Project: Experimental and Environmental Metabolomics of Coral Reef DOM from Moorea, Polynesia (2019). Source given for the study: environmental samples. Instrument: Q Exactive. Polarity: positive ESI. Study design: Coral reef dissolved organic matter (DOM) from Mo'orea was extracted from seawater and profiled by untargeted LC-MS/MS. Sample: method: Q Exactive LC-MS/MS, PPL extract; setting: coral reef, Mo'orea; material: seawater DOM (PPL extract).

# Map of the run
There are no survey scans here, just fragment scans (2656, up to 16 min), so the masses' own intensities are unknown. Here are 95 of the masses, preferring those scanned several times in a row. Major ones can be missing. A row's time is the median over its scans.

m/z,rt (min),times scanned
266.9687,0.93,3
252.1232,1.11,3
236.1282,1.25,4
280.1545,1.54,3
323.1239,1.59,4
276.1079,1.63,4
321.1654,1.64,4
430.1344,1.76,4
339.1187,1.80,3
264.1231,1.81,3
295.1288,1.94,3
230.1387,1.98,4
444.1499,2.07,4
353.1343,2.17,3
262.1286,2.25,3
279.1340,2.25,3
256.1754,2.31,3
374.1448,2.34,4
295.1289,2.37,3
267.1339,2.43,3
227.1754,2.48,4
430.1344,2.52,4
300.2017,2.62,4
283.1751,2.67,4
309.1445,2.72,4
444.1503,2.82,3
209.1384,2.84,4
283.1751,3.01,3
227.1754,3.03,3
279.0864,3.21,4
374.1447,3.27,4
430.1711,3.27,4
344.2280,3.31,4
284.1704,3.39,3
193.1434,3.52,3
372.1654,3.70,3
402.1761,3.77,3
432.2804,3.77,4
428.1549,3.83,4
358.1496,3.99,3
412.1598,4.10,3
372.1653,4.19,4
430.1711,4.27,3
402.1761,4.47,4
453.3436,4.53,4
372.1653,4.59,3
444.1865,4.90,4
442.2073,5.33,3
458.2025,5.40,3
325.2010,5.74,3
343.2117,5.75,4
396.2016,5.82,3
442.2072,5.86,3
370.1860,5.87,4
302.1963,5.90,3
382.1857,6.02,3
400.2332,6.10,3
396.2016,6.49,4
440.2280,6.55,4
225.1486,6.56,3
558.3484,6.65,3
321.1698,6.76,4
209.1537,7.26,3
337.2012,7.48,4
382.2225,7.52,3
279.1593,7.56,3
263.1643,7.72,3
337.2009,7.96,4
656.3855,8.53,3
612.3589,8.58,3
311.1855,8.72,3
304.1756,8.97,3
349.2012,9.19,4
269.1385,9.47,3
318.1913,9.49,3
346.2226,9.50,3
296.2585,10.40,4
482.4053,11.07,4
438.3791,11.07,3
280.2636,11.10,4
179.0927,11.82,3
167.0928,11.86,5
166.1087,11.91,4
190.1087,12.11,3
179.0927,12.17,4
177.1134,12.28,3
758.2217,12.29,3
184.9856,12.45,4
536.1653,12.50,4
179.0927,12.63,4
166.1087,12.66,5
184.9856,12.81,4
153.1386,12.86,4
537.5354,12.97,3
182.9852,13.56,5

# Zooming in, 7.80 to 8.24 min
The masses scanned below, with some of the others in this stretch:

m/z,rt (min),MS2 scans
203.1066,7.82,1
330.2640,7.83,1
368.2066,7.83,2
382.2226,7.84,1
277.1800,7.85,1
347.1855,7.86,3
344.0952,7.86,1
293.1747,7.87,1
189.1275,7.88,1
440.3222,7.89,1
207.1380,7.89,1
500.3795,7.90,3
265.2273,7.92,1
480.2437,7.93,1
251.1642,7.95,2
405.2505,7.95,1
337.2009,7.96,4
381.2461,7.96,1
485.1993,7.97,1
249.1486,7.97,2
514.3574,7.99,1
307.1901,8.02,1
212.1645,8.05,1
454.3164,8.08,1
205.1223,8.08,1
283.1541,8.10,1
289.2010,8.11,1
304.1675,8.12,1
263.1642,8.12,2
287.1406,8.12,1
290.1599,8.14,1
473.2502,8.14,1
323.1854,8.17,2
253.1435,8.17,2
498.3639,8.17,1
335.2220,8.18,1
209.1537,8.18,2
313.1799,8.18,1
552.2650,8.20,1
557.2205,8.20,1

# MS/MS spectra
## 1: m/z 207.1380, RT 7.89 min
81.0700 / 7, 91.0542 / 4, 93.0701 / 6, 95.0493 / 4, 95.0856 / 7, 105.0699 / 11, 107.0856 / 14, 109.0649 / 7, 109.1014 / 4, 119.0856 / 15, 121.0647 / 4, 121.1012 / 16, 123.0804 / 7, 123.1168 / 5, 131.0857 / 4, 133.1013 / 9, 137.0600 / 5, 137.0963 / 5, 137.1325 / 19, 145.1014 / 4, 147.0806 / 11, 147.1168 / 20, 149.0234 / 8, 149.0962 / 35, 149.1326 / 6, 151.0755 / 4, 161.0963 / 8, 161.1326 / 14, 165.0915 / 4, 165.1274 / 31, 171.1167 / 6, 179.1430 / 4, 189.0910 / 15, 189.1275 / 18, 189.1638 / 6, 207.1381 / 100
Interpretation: Ion formula C13H19O2+; adduct and structure open. (p = 1.00).
Peaks:
- 207.1381: C13H19O2+ precursor
- 189.1275: C13H17O+
- 179.1430: C12H19O+
- 171.1167: C13H15+
- 165.1274: C11H17O+
- 165.0915: C10H13O2+
- 161.1326: C12H17+
- 161.0963: C11H13O+
- 151.0755: C9H11O2+
- 149.1326: C11H17+
- 149.0962: C10H13O+
- 147.1168: C11H15+
- 147.0806: C10H11O+
- 145.1014: C11H13+
- 137.1325: C10H17+
- 137.0963: C9H13O+
- 137.0600: C8H9O2+
- 133.1013: C10H13+
- 131.0857: C10H11+
- 123.1168: C9H15+
- 123.0804: C8H11O+
- 121.1012: C9H13+
- 121.0647: C8H9O+
- 119.0856: C9H11+
- 109.1014: C8H13+
- 109.0649: C7H9O+
- 107.0856: C8H11+
- 105.0699: C8H9+
- 95.0856: C7H11+
- 95.0493: C6H7O+
- 93.0701: C7H9+
- 91.0542: C7H7+
- 81.0700: C6H9+

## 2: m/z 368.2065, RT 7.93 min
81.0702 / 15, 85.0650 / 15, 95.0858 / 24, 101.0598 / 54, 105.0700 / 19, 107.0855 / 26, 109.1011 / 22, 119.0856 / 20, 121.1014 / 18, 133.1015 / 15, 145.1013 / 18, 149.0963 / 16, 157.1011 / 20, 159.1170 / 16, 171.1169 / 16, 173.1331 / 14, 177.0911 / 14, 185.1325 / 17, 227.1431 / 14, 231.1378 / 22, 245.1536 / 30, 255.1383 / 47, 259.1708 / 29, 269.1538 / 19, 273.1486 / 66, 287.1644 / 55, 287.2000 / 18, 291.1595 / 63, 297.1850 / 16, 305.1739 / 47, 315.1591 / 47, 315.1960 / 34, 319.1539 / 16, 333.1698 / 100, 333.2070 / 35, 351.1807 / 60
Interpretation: Ion C19H30NO6+, likely [M+NH4]+ of C19H26O6; structure open. (p = 0.97).
Peaks:
- 351.1807: C19H27O6+
- 333.1698: C19H25O5+
- 319.1539: C18H23O5+
- 315.1591: C19H23O4+
- 291.1595: C17H23O4+
- 287.1644: C18H23O3+
- 273.1486: C17H21O3+
- 269.1538: C18H21O2+
- 255.1383: C17H19O2+
- 245.1536: C16H21O2+
- 231.1378: C15H19O2+
- 227.1431: C16H19O+
- 185.1325: C14H17+
- 177.0911: C11H13O2+
- 173.1331: C13H17+
- 171.1169: C13H15+
- 159.1170: C12H15+
- 157.1011: C12H13+
- 149.0963: C10H13O+
- 145.1013: C11H13+
- 133.1015: C10H13+
- 121.1014: C9H13+
- 119.0856: C9H11+
- 109.1011: C8H13+
- 107.0855: C8H11+
- 105.0700: C8H9+
- 101.0598: C5H9O2+
- 95.0858: C7H11+
- 85.0650: C5H9O+
- 81.0702: C6H9+

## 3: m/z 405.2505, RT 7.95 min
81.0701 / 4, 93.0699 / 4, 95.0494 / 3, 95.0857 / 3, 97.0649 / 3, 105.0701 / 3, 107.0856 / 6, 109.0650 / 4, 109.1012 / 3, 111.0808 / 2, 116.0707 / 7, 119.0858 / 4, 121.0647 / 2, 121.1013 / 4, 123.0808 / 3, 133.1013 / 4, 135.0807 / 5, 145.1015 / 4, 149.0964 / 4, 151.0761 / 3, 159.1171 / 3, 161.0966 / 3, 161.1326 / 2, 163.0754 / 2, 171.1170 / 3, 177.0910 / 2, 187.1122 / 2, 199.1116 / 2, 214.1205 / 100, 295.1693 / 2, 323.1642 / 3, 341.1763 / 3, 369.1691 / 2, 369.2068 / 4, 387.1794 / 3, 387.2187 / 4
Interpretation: Ion formula C24H34N2NaO2+; adduct and structure open. (p = 0.96).
Peaks:
- 214.1205: C12H17NNaO+
- 135.0807: C9H11O+
- 116.0707: C5H10NO2+
- 107.0856: C8H11+

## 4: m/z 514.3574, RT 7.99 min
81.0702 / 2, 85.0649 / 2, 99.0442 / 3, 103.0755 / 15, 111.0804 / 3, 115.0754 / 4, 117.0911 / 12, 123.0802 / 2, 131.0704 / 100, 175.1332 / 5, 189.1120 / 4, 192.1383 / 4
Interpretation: Ion C24H52NO10+, likely [M+NH4]+ of C24H48O10; structure open. (p = 0.95).
Peaks:
- 189.1120: C9H17O4+
- 175.1332: C9H19O3+
- 131.0704: C6H11O3+
- 117.0911: C6H13O2+
- 103.0755: C5H11O2+
Candidates for C24H48O10 [M+NH4]+, with the chance of each:
- CC(O)COC(C)COC(C)COC(C)COC(C)COC(C)COC(C)COC(C)C(=O)O (in silico) (0.13)
- CC(O)COC(C)COC(C)COC(C)COC(C)COC(C)COC(C)COCCC(=O)O (0.10)
- CC(O)COC(C)COC(C)COC(C)C(=O)OC(C)COC(C)COC(C)COC(C)CO (0.04)
- other (0.73)

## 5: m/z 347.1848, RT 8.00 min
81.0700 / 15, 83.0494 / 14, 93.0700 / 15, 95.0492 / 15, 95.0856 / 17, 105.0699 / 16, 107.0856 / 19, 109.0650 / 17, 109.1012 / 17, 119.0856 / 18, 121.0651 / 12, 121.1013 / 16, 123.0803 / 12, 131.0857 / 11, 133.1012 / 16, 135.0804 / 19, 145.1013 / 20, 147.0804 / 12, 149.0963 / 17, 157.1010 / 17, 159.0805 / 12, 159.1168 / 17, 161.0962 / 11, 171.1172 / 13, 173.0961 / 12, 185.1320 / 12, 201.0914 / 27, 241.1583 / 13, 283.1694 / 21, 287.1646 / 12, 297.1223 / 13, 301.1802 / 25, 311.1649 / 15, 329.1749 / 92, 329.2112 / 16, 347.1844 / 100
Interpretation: Ion formula C20H27O5+; adduct and structure open. (p = 0.95).
Peaks:
- 347.1844: C20H27O5+ precursor
- 329.1749: C20H25O4+
- 311.1649: C20H23O3+
- 301.1802: C19H25O3+
- 287.1646: C18H23O3+
- 283.1694: C19H23O2+
- 241.1583: C17H21O+
- 201.0914: C13H13O2+
- 185.1320: C14H17+
- 173.0961: C12H13O+
- 171.1172: C13H15+
- 161.0962: C11H13O+
- 159.1168: C12H15+
- 159.0805: C11H11O+
- 157.1010: C12H13+
- 149.0963: C10H13O+
- 147.0804: C10H11O+
- 145.1013: C11H13+
- 135.0804: C9H11O+
- 133.1012: C10H13+
- 131.0857: C10H11+
- 123.0803: C8H11O+
- 121.1013: C9H13+
- 121.0651: C8H9O+
- 119.0856: C9H11+
- 109.1012: C8H13+
- 109.0650: C7H9O+
- 107.0856: C8H11+
- 105.0699: C8H9+
- 95.0856: C7H11+
- 95.0492: C6H7O+
- 93.0700: C7H9+
- 83.0494: C5H7O+
- 81.0700: C6H9+

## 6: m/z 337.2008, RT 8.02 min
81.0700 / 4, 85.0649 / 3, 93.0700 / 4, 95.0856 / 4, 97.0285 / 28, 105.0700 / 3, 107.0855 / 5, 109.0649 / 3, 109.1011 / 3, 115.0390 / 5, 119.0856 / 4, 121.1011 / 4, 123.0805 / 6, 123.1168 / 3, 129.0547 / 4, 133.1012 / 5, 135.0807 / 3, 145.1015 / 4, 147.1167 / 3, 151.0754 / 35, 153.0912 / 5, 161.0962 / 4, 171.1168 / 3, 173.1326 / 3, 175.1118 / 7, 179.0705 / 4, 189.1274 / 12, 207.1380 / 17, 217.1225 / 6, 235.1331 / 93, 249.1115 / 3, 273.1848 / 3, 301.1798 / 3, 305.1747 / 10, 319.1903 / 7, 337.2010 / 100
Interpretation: Ion formula C19H29O5+; adduct and structure open. (p = 1.00).
Peaks:
- 337.2010: C19H29O5+ precursor
- 319.1903: C19H27O4+
- 305.1747: C18H25O4+
- 235.1331: C14H19O3+
- 217.1225: C14H17O2+
- 207.1380: C13H19O2+
- 189.1274: C13H17O+
- 179.0705: C10H11O3+
- 175.1118: C12H15O+
- 161.0962: C11H13O+
- 153.0912: C9H13O2+
- 151.0754: C9H11O2+
- 133.1012: C10H13+
- 129.0547: C6H9O3+
- 123.0805: C8H11O+
- 121.1011: C9H13+
- 119.0856: C9H11+
- 115.0390: C5H7O3+
- 107.0855: C8H11+
- 97.0285: C5H5O2+
- 95.0856: C7H11+
- 93.0700: C7H9+
- 81.0700: C6H9+

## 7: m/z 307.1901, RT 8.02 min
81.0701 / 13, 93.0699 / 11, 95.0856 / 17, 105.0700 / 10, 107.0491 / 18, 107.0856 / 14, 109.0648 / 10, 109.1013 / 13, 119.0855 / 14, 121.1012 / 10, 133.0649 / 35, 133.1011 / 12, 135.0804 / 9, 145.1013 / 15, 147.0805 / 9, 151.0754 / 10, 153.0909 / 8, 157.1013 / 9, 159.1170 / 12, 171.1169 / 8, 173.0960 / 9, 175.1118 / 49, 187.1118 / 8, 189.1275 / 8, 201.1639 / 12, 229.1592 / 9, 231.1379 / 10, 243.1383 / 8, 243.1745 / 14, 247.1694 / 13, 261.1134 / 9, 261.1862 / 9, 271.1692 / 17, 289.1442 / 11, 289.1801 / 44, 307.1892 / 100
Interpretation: Ion formula C18H27O4+; adduct and structure open. (p = 1.00).
Peaks:
- 307.1892: C18H27O4+ precursor
- 289.1801: C18H25O3+
- 271.1692: C18H23O2+
- 247.1694: C16H23O2+
- 243.1745: C17H23O+
- 243.1383: C16H19O2+
- 231.1379: C15H19O2+
- 229.1592: C16H21O+
- 201.1639: C15H21+
- 189.1275: C13H17O+
- 187.1118: C13H15O+
- 175.1118: C12H15O+
- 173.0960: C12H13O+
- 171.1169: C13H15+
- 159.1170: C12H15+
- 157.1013: C12H13+
- 153.0909: C9H13O2+
- 151.0754: C9H11O2+
- 147.0805: C10H11O+
- 145.1013: C11H13+
- 135.0804: C9H11O+
- 133.1011: C10H13+
- 133.0649: C9H9O+
- 121.1012: C9H13+
- 119.0855: C9H11+
- 109.1013: C8H13+
- 109.0648: C7H9O+
- 107.0856: C8H11+
- 107.0491: C7H7O+
- 105.0700: C8H9+
- 95.0856: C7H11+
- 93.0699: C7H9+
- 81.0701: C6H9+

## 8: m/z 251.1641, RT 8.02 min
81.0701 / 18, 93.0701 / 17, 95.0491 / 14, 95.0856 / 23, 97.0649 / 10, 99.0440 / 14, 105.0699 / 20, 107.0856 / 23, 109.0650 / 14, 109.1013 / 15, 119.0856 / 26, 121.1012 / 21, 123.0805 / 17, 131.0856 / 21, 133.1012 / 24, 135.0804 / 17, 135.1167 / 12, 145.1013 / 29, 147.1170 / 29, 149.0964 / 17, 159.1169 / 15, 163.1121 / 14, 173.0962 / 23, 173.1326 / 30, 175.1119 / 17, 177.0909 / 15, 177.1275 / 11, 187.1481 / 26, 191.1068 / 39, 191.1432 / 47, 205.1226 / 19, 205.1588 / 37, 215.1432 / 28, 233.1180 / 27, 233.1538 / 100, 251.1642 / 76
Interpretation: Ion C15H23O3+, likely [M+H]+ of C15H22O3; structure open. (p = 0.90).
Peaks:
- 251.1642: C15H23O3+ precursor
- 233.1538: C15H21O2+
- 215.1432: C15H19O+
- 205.1588: C14H21O+
- 205.1226: C13H17O2+
- 191.1432: C13H19O+
- 191.1068: C12H15O2+
- 187.1481: C14H19+
- 177.1275: C12H17O+
- 177.0909: C11H13O2+
- 175.1119: C12H15O+
- 173.1326: C13H17+
- 173.0962: C12H13O+
- 163.1121: C11H15O+
- 159.1169: C12H15+
- 149.0964: C10H13O+
- 147.1170: C11H15+
- 145.1013: C11H13+
- 135.1167: C10H15+
- 135.0804: C9H11O+
- 133.1012: C10H13+
- 131.0856: C10H11+
- 123.0805: C8H11O+
- 121.1012: C9H13+
- 119.0856: C9H11+
- 109.1013: C8H13+
- 109.0650: C7H9O+
- 107.0856: C8H11+
- 105.0699: C8H9+
- 99.0440: C5H7O2+
- 97.0649: C6H9O+
- 95.0856: C7H11+
- 95.0491: C6H7O+
- 93.0701: C7H9+
- 81.0701: C6H9+

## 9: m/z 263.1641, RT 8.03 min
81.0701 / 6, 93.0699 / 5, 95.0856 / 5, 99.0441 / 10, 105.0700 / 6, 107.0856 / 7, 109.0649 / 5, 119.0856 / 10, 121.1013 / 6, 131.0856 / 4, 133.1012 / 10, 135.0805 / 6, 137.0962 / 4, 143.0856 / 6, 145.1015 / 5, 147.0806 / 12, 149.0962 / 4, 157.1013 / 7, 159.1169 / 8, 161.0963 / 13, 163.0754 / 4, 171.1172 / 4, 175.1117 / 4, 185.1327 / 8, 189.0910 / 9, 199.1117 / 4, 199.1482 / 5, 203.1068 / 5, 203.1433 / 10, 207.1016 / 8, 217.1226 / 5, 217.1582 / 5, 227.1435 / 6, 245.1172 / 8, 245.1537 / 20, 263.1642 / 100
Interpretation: Ion formula C16H23O3+; adduct and structure open. (p = 1.00).
Peaks:
- 263.1642: C16H23O3+ precursor
- 245.1537: C16H21O2+
- 227.1435: C16H19O+
- 217.1582: C15H21O+
- 217.1226: C14H17O2+
- 207.1016: C12H15O3+
- 203.1433: C14H19O+
- 203.1068: C13H15O2+
- 199.1482: C15H19+
- 199.1117: C14H15O+
- 189.0910: C12H13O2+
- 185.1327: C14H17+
- 175.1117: C12H15O+
- 171.1172: C13H15+
- 163.0754: C10H11O2+
- 161.0963: C11H13O+
- 159.1169: C12H15+
- 157.1013: C12H13+
- 149.0962: C10H13O+
- 147.0806: C10H11O+
- 145.1015: C11H13+
- 143.0856: C11H11+
- 137.0962: C9H13O+
- 135.0805: C9H11O+
- 133.1012: C10H13+
- 131.0856: C10H11+
- 121.1013: C9H13+
- 119.0856: C9H11+
- 109.0649: C7H9O+
- 107.0856: C8H11+
- 105.0700: C8H9+
- 99.0441: C5H7O2+
- 95.0856: C7H11+
- 93.0699: C7H9+
- 81.0701: C6H9+

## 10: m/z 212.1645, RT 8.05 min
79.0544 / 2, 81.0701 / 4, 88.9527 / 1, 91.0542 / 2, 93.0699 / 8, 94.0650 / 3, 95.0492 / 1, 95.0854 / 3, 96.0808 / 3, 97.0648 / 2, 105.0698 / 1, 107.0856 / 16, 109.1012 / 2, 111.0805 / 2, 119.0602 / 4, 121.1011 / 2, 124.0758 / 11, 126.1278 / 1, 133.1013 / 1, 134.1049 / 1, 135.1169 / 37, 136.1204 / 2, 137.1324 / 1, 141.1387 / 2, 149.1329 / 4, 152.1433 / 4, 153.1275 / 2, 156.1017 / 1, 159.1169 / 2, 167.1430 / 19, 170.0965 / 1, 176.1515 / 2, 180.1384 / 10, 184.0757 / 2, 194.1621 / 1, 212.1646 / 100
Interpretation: Ion formula C12H22NO2+; adduct and structure open. (p = 1.00).
Peaks:
- 212.1646: C12H22NO2+ precursor
- 180.1384: C11H18NO+
- 167.1430: C11H19O+
- 159.1169: C12H15+
- 153.1275: C10H17O+
- 152.1433: C10H18N+
- 149.1329: C11H17+
- 135.1169: C10H15+
- 124.0758: C7H10NO+
- 121.1011: C9H13+
- 111.0805: C7H11O+
- 109.1012: C8H13+
- 107.0856: C8H11+
- 97.0648: C6H9O+
- 96.0808: C6H10N+
- 95.0854: C7H11+
- 94.0650: C6H8N+
- 93.0699: C7H9+
- 91.0542: C7H7+
- 81.0701: C6H9+
- 79.0544: C6H7+

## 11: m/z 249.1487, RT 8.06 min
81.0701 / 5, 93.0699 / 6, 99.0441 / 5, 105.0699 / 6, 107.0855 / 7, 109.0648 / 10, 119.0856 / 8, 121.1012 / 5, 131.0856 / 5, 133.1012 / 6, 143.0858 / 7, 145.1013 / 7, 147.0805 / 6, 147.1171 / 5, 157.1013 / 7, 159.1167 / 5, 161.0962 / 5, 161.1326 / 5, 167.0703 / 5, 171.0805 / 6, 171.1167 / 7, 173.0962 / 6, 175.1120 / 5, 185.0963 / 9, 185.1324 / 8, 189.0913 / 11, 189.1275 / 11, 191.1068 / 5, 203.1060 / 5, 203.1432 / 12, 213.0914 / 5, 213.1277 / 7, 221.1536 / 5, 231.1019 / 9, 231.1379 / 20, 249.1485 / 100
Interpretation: Ion C15H21O3+, likely [M+H]+ of C15H20O3; structure open. (p = 0.80).
Peaks:
- 249.1485: C15H21O3+ precursor
- 231.1379: C15H19O2+
- 221.1536: C14H21O2+
- 213.1277: C15H17O+
- 203.1432: C14H19O+
- 203.1060: C13H15O2+
- 191.1068: C12H15O2+
- 189.1275: C13H17O+
- 189.0913: C12H13O2+
- 185.1324: C14H17+
- 185.0963: C13H13O+
- 175.1120: C12H15O+
- 173.0962: C12H13O+
- 171.1167: C13H15+
- 171.0805: C12H11O+
- 167.0703: C9H11O3+
- 161.1326: C12H17+
- 161.0962: C11H13O+
- 159.1167: C12H15+
- 157.1013: C12H13+
- 147.1171: C11H15+
- 147.0805: C10H11O+
- 145.1013: C11H13+
- 143.0858: C11H11+
- 133.1012: C10H13+
- 131.0856: C10H11+
- 121.1012: C9H13+
- 119.0856: C9H11+
- 109.0648: C7H9O+
- 107.0855: C8H11+
- 105.0699: C8H9+
- 99.0441: C5H7O2+
- 93.0699: C7H9+
- 81.0701: C6H9+

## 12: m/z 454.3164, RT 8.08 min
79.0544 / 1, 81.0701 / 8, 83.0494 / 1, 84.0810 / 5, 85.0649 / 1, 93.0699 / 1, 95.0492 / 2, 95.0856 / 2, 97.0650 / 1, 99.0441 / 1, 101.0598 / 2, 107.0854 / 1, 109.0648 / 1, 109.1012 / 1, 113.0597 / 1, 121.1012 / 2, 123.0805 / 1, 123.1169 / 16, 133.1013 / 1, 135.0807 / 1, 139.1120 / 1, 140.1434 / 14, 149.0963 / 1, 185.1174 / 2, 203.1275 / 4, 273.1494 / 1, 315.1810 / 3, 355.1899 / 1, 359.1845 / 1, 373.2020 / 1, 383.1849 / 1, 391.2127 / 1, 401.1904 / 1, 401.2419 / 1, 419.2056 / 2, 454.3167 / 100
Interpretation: Ion formula probably C25H44NO6+. (p = 0.79).
Peaks:
- 454.3167: C25H44NO6+ precursor
- 315.1810: C16H27O6+
- 203.1275: C10H19O4+
- 185.1174: C10H17O3+
- 149.0963: C10H13O+
- 140.1434: C9H18N+
- 139.1120: C9H15O+
- 135.0807: C9H11O+
- 133.1013: C10H13+
- 123.1169: C9H15+
- 123.0805: C8H11O+
- 121.1012: C9H13+
- 113.0597: C6H9O2+
- 109.1012: C8H13+
- 109.0648: C7H9O+
- 107.0854: C8H11+
- 101.0598: C5H9O2+
- 99.0441: C5H7O2+
- 97.0650: C6H9O+
- 95.0856: C7H11+
- 95.0492: C6H7O+
- 93.0699: C7H9+
- 85.0649: C5H9O+
- 84.0810: C5H10N+
- 83.0494: C5H7O+
- 81.0701: C6H9+
- 79.0544: C6H7+

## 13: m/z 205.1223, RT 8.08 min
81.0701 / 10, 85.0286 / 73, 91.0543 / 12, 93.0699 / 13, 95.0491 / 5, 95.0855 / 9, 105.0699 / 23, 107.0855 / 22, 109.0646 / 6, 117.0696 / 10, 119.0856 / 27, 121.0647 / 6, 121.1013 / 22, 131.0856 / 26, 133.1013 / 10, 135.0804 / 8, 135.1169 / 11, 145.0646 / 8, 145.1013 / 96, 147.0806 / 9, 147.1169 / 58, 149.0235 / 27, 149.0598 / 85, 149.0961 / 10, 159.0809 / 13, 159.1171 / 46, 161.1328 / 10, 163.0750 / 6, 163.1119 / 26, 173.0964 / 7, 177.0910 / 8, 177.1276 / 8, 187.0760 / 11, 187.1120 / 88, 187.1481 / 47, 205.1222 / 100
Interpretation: Ion formula C13H17O2+; adduct and structure open. (p = 1.00).
Peaks:
- 205.1222: C13H17O2+ precursor
- 187.1120: C13H15O+
- 177.1276: C12H17O+
- 177.0910: C11H13O2+
- 173.0964: C12H13O+
- 163.1119: C11H15O+
- 163.0750: C10H11O2+
- 161.1328: C12H17+
- 159.1171: C12H15+
- 159.0809: C11H11O+
- 149.0961: C10H13O+
- 149.0598: C9H9O2+
- 147.1169: C11H15+
- 147.0806: C10H11O+
- 145.1013: C11H13+
- 145.0646: C10H9O+
- 135.1169: C10H15+
- 135.0804: C9H11O+
- 133.1013: C10H13+
- 131.0856: C10H11+
- 121.1013: C9H13+
- 121.0647: C8H9O+
- 119.0856: C9H11+
- 117.0696: C9H9+
- 109.0646: C7H9O+
- 107.0855: C8H11+
- 105.0699: C8H9+
- 95.0855: C7H11+
- 95.0491: C6H7O+
- 93.0699: C7H9+
- 91.0543: C7H7+
- 85.0286: C4H5O2+
- 81.0701: C6H9+

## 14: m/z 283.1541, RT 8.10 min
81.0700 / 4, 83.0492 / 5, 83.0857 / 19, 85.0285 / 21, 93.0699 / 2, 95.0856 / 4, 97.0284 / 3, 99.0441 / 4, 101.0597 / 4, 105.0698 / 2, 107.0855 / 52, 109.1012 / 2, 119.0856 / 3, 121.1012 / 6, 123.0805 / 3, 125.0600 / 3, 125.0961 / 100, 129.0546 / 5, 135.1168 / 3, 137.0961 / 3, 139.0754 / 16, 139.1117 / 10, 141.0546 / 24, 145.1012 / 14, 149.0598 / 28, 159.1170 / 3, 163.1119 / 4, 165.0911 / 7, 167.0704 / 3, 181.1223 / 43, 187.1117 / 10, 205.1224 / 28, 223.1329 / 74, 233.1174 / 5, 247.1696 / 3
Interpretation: Ion formula C15H23O5+; adduct and structure open. (p = 1.00).
Peaks:
- 233.1174: C14H17O3+
- 223.1329: C13H19O3+
- 205.1224: C13H17O2+
- 187.1117: C13H15O+
- 181.1223: C11H17O2+
- 165.0911: C10H13O2+
- 149.0598: C9H9O2+
- 145.1012: C11H13+
- 141.0546: C7H9O3+
- 139.1117: C9H15O+
- 139.0754: C8H11O2+
- 129.0546: C6H9O3+
- 125.0961: C8H13O+
- 121.1012: C9H13+
- 107.0855: C8H11+
- 101.0597: C5H9O2+
- 85.0285: C4H5O2+
- 83.0857: C6H11+
- 83.0492: C5H7O+

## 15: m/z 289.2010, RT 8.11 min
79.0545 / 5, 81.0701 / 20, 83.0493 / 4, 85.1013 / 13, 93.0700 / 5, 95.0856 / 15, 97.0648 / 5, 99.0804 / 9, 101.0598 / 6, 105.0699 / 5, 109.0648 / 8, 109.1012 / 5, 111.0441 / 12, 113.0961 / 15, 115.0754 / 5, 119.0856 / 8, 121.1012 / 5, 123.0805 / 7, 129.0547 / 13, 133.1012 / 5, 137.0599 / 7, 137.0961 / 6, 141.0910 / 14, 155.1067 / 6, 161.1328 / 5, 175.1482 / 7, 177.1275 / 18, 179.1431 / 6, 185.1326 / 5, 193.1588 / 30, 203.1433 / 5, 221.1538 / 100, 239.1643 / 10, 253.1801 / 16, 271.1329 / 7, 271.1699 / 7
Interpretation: Ion C15H29O5+, likely [M+H]+ of C15H28O5; structure open. (p = 0.99).
Peaks:
- 253.1801: C15H25O3+
- 239.1643: C14H23O3+
- 221.1538: C14H21O2+
- 203.1433: C14H19O+
- 193.1588: C13H21O+
- 185.1326: C14H17+
- 179.1431: C12H19O+
- 177.1275: C12H17O+
- 175.1482: C13H19+
- 161.1328: C12H17+
- 155.1067: C9H15O2+
- 141.0910: C8H13O2+
- 137.0961: C9H13O+
- 137.0599: C8H9O2+
- 133.1012: C10H13+
- 129.0547: C6H9O3+
- 123.0805: C8H11O+
- 121.1012: C9H13+
- 119.0856: C9H11+
- 115.0754: C6H11O2+
- 113.0961: C7H13O+
- 111.0441: C6H7O2+
- 109.1012: C8H13+
- 109.0648: C7H9O+
- 105.0699: C8H9+
- 101.0598: C5H9O2+
- 99.0804: C6H11O+
- 97.0648: C6H9O+
- 95.0856: C7H11+
- 93.0700: C7H9+
- 85.1013: C6H13+
- 83.0493: C5H7O+
- 81.0701: C6H9+
- 79.0545: C6H7+

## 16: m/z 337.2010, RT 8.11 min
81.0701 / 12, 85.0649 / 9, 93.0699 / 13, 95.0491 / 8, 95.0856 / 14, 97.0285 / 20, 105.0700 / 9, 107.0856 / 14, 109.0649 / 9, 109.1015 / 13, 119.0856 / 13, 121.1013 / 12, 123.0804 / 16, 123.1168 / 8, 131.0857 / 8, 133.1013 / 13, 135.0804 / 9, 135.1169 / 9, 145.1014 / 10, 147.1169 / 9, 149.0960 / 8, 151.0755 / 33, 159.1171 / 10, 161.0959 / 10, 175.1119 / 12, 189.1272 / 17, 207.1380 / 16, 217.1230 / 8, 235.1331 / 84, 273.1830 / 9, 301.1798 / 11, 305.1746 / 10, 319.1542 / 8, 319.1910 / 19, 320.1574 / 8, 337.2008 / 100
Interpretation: Ion formula C19H29O5+; adduct and structure open. (p = 1.00).
Peaks:
- 337.2008: C19H29O5+ precursor
- 319.1910: C19H27O4+
- 305.1746: C18H25O4+
- 301.1798: C19H25O3+
- 235.1331: C14H19O3+
- 217.1230: C14H17O2+
- 207.1380: C13H19O2+
- 189.1272: C13H17O+
- 175.1119: C12H15O+
- 161.0959: C11H13O+
- 159.1171: C12H15+
- 151.0755: C9H11O2+
- 149.0960: C10H13O+
- 147.1169: C11H15+
- 145.1014: C11H13+
- 135.1169: C10H15+
- 135.0804: C9H11O+
- 133.1013: C10H13+
- 131.0857: C10H11+
- 123.1168: C9H15+
- 123.0804: C8H11O+
- 121.1013: C9H13+
- 119.0856: C9H11+
- 109.1015: C8H13+
- 109.0649: C7H9O+
- 107.0856: C8H11+
- 105.0700: C8H9+
- 97.0285: C5H5O2+
- 95.0856: C7H11+
- 95.0491: C6H7O+
- 93.0699: C7H9+
- 85.0649: C5H9O+
- 81.0701: C6H9+

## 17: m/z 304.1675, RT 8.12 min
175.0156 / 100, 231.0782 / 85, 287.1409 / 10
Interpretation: Ion C14H27NO4P+, likely [M+NH4]+ of C14H23O4P; structure open. (p = 0.97).
Peaks:
- 287.1409: C14H24O4P+
- 231.0782: C10H16O4P+
- 175.0156: C6H8O4P+
Candidates for C14H23O4P [M+NH4]+, with the chance of each:
- dibutyl phenyl phosphate, CCCCOP(=O)(OCCCC)Oc1ccccc1 (0.10)
- (2,4-ditert-butylphenyl) dihydrogen phosphate, CC(C)(C)c1ccc(OP(=O)(O)O)c(C(C)(C)C)c1 (0.09)
- (3,5-ditert-butylphenyl) dihydrogen phosphate, CC(C)(C)c1cc(OP(=O)(O)O)cc(C(C)(C)C)c1 (0.05)
- other (0.76)

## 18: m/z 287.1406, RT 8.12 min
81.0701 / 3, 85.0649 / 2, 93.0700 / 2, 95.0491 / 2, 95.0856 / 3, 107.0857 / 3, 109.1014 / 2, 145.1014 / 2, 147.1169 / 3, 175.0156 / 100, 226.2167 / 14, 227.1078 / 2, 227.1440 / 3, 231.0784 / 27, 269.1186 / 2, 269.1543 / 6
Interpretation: Appears at about the same time as scan 17, and the two masses fit one molecule, C14H23O4P, as [M+NH4]+ there and [M+H]+ here. The ion is then C14H24O4P+.
Peaks:
- 231.0784: C10H16O4P+
- 175.0156: C6H8O4P+
Candidates for C14H23O4P [M+H]+, with the chance of each:
- dibutyl phenyl phosphate, CCCCOP(=O)(OCCCC)Oc1ccccc1 (0.21)
- other (0.79)

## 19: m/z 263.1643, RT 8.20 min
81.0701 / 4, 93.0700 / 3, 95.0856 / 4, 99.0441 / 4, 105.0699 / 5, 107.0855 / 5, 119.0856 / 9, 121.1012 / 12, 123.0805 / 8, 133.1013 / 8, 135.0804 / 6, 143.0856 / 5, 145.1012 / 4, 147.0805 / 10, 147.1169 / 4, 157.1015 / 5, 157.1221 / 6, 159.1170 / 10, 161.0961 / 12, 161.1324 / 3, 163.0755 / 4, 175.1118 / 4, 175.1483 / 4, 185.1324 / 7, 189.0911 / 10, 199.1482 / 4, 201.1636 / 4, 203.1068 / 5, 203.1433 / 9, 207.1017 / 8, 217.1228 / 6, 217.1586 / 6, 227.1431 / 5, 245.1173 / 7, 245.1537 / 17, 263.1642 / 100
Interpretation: Ion formula C16H23O3+; adduct and structure open. (p = 1.00).
Peaks:
- 263.1642: C16H23O3+ precursor
- 245.1537: C16H21O2+
- 227.1431: C16H19O+
- 217.1586: C15H21O+
- 217.1228: C14H17O2+
- 207.1017: C12H15O3+
- 203.1433: C14H19O+
- 203.1068: C13H15O2+
- 201.1636: C15H21+
- 199.1482: C15H19+
- 189.0911: C12H13O2+
- 185.1324: C14H17+
- 175.1483: C13H19+
- 175.1118: C12H15O+
- 163.0755: C10H11O2+
- 161.1324: C12H17+
- 161.0961: C11H13O+
- 159.1170: C12H15+
- 157.1221: C9H17O2+
- 157.1015: C12H13+
- 147.1169: C11H15+
- 147.0805: C10H11O+
- 145.1012: C11H13+
- 143.0856: C11H11+
- 135.0804: C9H11O+
- 133.1013: C10H13+
- 123.0805: C8H11O+
- 121.1012: C9H13+
- 119.0856: C9H11+
- 107.0855: C8H11+
- 105.0699: C8H9+
- 99.0441: C5H7O2+
- 95.0856: C7H11+
- 93.0700: C7H9+
- 81.0701: C6H9+

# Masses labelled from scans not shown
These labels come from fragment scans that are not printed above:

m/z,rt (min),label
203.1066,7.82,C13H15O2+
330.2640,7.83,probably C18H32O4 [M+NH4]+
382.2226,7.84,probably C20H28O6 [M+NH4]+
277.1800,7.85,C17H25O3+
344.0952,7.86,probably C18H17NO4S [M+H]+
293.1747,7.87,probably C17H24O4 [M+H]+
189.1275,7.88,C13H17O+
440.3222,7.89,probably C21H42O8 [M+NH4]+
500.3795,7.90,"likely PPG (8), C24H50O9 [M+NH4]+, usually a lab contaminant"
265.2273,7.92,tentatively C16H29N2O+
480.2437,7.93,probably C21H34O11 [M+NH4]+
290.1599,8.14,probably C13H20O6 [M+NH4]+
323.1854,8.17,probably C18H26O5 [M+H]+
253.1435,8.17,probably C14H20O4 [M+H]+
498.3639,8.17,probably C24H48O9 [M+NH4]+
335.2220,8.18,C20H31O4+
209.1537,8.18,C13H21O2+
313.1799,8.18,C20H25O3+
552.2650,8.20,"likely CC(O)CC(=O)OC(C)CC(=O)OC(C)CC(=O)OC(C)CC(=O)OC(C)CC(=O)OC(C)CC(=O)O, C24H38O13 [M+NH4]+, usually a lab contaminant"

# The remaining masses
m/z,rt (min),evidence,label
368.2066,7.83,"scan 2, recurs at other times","probably C19H26O6 [M+NH4]+ (perhaps background, or a peak's tail)"
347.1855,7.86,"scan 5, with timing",probably [M+H-H2O]+ of the molecule that gives 382.2226 (C20H28O6)
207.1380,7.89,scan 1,C13H19O2+
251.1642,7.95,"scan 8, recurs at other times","probably C15H22O3 [M+H]+ (perhaps background, or a peak's tail)"
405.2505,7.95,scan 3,C24H34N2NaO2+
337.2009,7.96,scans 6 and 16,C19H29O5+
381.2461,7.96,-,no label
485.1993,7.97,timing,probably [M+Na]+ of the molecule that gives 480.2437 (C21H34O11)
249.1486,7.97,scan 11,probably C15H20O3 [M+H]+
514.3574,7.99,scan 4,probably C24H48O10 [M+NH4]+
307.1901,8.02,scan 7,C18H27O4+
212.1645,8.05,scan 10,C12H22NO2+
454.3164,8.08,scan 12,tentatively C25H44NO6+
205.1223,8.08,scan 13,C13H17O2+
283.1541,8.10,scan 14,C15H23O5+
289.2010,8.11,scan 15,probably C15H28O5 [M+H]+
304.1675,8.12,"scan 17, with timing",probably [M+NH4]+ of the molecule that gives 287.1406 (C14H23O4P)
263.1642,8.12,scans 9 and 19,C16H23O3+
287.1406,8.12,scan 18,probably C14H23O4P [M+H]+
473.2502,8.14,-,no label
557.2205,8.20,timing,"probably [M+Na]+ of the molecule that gives 552.2650 (C24H38O13), usually a lab contaminant"

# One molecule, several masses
- At 7.84 min, 2 masses probably come from one molecule, C20H28O6: 382.2226 [M+NH4]+ and 347.1855 [M+H-H2O]+.
- At 7.93 min, 2 masses probably come from one molecule, C21H34O11: 480.2437 [M+NH4]+ and 485.1993 [M+Na]+.
- At 8.12 min, 2 masses probably come from one molecule, C14H23O4P: 287.1406 [M+H]+ and 304.1675 [M+NH4]+.
- At 8.20 min, 2 masses probably come from one molecule, likely CC(O)CC(=O)OC(C)CC(=O)OC(C)CC(=O)OC(C)CC(=O)OC(C)CC(=O)OC(C)CC(=O)O (C24H38O13), usually a lab contaminant: 552.2650 [M+NH4]+ and 557.2205 [M+Na]+.